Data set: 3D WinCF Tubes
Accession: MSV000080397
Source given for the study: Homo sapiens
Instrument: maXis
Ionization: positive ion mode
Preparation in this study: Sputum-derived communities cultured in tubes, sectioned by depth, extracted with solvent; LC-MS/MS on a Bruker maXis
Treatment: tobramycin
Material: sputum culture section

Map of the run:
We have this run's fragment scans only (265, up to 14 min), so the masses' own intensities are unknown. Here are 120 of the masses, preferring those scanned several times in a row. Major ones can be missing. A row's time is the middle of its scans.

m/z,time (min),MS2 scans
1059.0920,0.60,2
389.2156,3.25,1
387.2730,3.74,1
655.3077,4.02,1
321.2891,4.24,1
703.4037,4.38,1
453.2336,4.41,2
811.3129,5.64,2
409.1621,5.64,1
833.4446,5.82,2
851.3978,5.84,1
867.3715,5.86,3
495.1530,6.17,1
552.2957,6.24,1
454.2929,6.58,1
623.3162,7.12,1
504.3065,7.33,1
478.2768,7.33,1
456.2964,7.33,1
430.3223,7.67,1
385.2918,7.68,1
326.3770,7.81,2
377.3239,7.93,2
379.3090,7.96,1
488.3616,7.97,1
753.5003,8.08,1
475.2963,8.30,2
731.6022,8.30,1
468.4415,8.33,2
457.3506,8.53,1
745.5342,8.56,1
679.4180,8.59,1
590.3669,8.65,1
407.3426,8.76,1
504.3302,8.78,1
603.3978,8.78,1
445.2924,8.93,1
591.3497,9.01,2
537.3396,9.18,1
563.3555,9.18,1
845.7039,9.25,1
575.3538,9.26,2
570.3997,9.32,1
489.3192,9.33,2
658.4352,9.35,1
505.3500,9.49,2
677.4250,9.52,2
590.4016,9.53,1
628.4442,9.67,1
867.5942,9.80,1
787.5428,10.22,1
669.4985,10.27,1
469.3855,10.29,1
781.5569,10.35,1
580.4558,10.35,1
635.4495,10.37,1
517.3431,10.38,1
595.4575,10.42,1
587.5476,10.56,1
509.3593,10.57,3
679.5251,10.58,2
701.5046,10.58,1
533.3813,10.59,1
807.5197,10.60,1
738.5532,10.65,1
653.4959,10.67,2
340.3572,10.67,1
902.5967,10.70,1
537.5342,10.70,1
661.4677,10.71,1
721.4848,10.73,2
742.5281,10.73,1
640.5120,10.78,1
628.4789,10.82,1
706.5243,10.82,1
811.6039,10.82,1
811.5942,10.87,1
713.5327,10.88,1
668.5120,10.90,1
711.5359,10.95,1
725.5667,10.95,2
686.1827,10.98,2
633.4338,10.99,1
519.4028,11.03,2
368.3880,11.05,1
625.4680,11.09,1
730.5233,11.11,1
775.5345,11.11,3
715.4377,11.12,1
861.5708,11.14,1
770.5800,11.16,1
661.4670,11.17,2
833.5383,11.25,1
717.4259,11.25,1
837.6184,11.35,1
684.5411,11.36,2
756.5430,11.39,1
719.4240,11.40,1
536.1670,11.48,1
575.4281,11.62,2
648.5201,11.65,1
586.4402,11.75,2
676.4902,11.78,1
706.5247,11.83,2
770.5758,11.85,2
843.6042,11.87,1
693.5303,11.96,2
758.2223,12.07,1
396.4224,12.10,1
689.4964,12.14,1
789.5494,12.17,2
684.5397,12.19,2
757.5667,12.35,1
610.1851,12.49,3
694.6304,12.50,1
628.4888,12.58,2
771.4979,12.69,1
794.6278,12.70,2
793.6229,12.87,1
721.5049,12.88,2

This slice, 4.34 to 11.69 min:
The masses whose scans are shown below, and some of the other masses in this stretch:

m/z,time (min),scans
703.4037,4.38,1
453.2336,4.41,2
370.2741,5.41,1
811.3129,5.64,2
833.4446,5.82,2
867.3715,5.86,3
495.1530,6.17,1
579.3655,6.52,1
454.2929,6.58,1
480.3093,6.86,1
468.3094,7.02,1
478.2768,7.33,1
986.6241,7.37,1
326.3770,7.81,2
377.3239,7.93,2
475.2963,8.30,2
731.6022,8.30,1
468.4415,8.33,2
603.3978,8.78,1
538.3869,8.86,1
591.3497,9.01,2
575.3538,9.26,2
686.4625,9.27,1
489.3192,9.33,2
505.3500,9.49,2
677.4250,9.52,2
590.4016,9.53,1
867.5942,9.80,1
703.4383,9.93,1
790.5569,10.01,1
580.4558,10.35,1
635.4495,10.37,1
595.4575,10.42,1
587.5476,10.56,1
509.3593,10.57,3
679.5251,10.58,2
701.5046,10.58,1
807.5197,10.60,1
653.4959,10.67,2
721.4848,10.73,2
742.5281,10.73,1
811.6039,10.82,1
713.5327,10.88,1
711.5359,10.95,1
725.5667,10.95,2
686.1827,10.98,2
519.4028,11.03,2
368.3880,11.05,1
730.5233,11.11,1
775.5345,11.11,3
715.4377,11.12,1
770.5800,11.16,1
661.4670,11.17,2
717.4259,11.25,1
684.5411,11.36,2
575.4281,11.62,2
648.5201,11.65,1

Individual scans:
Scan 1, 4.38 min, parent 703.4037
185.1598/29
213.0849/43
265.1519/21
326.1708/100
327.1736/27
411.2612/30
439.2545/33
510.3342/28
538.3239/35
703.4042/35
Likely formula C35H54N6O9 ([M+H]+, ion C35H55N6O9+). This scan alone may not settle the call. Estimated probability 0.89.
Peak formulas, by exact mass: 326.1708 C15H24N3O5+; 703.4042 C35H55N6O9+ (precursor)

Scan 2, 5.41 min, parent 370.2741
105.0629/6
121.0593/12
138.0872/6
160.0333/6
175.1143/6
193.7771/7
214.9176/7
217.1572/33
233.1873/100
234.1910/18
Best ion formula, uncertain: C24H36NO2+. Estimated probability 0.83.
Peak formulas, by exact mass: 217.1572 C15H21O+; 233.1873 C16H25O+

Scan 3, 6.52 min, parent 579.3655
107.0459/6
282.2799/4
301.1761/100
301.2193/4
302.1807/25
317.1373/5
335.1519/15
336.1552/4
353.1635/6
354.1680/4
Ion formula C34H52NaO6+; adduct and structure open. Estimated probability 0.94.
Peak formulas, by exact mass: 107.0459 C5H8NaO+; 301.1761 C17H26NaO3+

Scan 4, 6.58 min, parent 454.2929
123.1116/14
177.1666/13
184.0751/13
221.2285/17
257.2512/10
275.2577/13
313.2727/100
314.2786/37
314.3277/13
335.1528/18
Ion formula C21H45NO7P+; adduct and structure open. Estimated probability 0.90. Class: Glycerophospholipids.
Peak formulas, by exact mass: 184.0751 C12H10NO+; 275.2577 C16H35O3+; 313.2727 C19H37O3+

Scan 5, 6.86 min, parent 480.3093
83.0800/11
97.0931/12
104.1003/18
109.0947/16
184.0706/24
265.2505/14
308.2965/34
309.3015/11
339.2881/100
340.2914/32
Ion formula C23H47NO7P+; adduct and structure open. This scan alone may not settle the call.

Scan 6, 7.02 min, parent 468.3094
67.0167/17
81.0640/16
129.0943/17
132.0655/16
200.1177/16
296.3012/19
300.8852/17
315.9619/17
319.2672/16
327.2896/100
Lipid: LPE 17:0 (C22H46NO7P, [M+H]+).
Peak formulas, by exact mass: 67.0167 C4H3O+; 132.0655 C5H10NO3+; 327.2896 C20H39O3+

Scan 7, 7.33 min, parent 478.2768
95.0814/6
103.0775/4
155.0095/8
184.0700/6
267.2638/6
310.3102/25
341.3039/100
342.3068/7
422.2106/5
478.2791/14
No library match. Candidate ion formulas, none certain: C22H44N3O4S2+ 0.13.

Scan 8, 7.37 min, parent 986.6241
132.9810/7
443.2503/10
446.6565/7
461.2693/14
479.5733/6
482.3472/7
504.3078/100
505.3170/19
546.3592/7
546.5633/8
Best ion formula, uncertain: C46H96N2NaO14P2+. What was isolated is the M+1 isotope of that ion. Estimated probability 0.59.

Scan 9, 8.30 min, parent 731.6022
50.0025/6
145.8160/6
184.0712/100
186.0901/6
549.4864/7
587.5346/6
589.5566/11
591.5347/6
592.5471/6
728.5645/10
SM 36:1;O2, C41H83N2O6P, [M+H]+; sphingomyelin by its class-specific fragments.
Peak formulas, by exact mass: 50.0025 C3N+; 184.0712 C5H15NO4P+; 186.0901 C12H12NO+

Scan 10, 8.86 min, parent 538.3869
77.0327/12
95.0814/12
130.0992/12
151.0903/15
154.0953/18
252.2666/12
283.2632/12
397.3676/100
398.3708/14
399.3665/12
Fragments are those of a lysophosphatidylethanolamine. Mass fits LPE 22:0, C27H56NO7P, as [M+H]+.
Peak formulas, by exact mass: 252.2666 C17H34N+; 283.2632 C18H35O2+; 397.3676 C25H49O3+

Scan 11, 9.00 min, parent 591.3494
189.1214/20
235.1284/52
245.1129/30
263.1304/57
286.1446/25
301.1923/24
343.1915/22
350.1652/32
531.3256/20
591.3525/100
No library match. Formula: undetermined. Mass differences fit C2H4O2 to 531.3256.

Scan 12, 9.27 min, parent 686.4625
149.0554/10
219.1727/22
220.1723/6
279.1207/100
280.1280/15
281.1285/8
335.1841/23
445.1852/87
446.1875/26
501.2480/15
Likely formula C40H60O8 ([M+NH4]+, ion C40H64NO8+). Estimated probability 0.91. Class: Benzene and substituted derivatives.
Ranked candidates for C40H60O8 [M+NH4]+: CC(C)(C)c1cc(CCC(=O)OCC2(COC(=O)CCc3cc(C(C)(C)C)c(O)c(C(C)(C)C)c3)COCOC2)cc(C(C)(C)C)c1O (in silico) (0.19); CC(COC=O)(COC(=O)CCc1cc(C(C)(C)C)c(O)c(C(C)(C)C)c1)COC(=O)CCc1cc(C(C)(C)C)c(O)c(C(C)(C)C)c1 (0.05); none of these (0.76)
Peak formulas, by exact mass: 219.1727 C15H23O+; 279.1207 C15H19O5+; 335.1841 C19H27O5+; 445.1852 C24H29O8+; 501.2480 C28H37O8+

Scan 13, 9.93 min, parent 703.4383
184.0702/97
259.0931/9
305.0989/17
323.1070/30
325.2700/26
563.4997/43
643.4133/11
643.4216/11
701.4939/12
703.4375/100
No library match. Formula: undetermined. Mass differences fit C2H4O2 to 643.4133.

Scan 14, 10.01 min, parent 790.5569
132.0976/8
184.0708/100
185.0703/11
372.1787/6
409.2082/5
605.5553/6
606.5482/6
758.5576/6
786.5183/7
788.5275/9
Best ion formula, uncertain: C42H81NO10P+. Estimated probability 0.87. Class: Glycerophospholipids.

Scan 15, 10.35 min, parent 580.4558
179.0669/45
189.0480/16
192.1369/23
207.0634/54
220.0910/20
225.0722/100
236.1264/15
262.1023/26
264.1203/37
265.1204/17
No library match. Formula: undetermined.

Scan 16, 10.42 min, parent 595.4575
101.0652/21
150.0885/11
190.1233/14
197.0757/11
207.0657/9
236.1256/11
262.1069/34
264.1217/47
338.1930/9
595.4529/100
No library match. Formula: undetermined.

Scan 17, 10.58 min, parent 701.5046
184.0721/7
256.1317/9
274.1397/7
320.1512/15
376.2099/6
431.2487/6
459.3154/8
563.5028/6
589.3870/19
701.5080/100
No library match. Formula: undetermined.

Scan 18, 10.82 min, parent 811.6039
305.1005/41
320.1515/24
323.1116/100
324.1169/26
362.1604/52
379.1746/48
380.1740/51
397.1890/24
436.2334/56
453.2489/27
Best ion formula, uncertain: C46H85NO8P+. What was isolated is the M+1 isotope of that ion.

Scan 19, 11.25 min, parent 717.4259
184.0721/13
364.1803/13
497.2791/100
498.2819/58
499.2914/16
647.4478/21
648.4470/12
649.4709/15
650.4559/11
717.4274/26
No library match. Formula: undetermined.

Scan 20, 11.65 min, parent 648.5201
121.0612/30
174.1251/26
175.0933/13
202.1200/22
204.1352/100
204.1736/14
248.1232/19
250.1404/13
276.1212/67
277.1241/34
Best ion formula, uncertain: C39H70NO6+. Another ion of the same compound would help confirm this. Estimated probability 0.51.
Peak formulas, by exact mass: 204.1736 C14H22N+; 276.1212 C15H18NO4+

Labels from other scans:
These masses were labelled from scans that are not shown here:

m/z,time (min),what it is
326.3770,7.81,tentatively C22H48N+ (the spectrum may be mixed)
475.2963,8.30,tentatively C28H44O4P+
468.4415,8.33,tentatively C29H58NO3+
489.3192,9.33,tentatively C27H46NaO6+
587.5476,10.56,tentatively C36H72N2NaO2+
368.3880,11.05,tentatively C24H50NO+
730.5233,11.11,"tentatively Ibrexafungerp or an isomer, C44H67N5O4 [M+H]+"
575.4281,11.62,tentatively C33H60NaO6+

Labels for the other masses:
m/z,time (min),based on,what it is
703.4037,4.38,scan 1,probably C35H54N6O9 [M+H]+
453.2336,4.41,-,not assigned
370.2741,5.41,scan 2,tentatively C24H36NO2+
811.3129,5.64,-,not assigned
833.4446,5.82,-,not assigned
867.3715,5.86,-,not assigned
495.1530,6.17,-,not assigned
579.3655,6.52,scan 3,C34H52NaO6+
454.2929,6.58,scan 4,C21H45NO7P+
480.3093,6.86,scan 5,probably C23H47NO7P+
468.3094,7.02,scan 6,"LPE 17:0, C22H46NO7P [M+H]+"
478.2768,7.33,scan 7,not assigned
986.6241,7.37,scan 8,perhaps an isotope peak of C46H96N2NaO14P2+
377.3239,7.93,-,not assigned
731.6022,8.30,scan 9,"SM 36:1;O2, C41H83N2O6P [M+H]+"
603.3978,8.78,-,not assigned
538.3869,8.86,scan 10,"LPE 22:0, C27H56NO7P [M+H]+"
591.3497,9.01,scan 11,not assigned
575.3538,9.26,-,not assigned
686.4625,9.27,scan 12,probably C40H60O8 [M+NH4]+
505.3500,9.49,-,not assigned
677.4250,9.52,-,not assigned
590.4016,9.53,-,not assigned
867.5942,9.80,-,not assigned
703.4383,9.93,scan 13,not assigned
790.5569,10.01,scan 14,tentatively C42H81NO10P+
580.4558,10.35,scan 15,not assigned
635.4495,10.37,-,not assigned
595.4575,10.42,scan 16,not assigned
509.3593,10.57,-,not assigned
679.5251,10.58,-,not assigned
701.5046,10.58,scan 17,not assigned
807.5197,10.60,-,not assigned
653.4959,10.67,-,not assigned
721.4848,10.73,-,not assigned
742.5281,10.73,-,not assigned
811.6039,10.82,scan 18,perhaps an isotope peak of C46H85NO8P+
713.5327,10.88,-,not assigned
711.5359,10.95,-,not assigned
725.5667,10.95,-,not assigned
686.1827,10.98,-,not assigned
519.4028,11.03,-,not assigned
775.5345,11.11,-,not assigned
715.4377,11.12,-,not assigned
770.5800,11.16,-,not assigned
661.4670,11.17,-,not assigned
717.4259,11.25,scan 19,not assigned
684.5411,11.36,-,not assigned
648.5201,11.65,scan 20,tentatively C39H70NO6+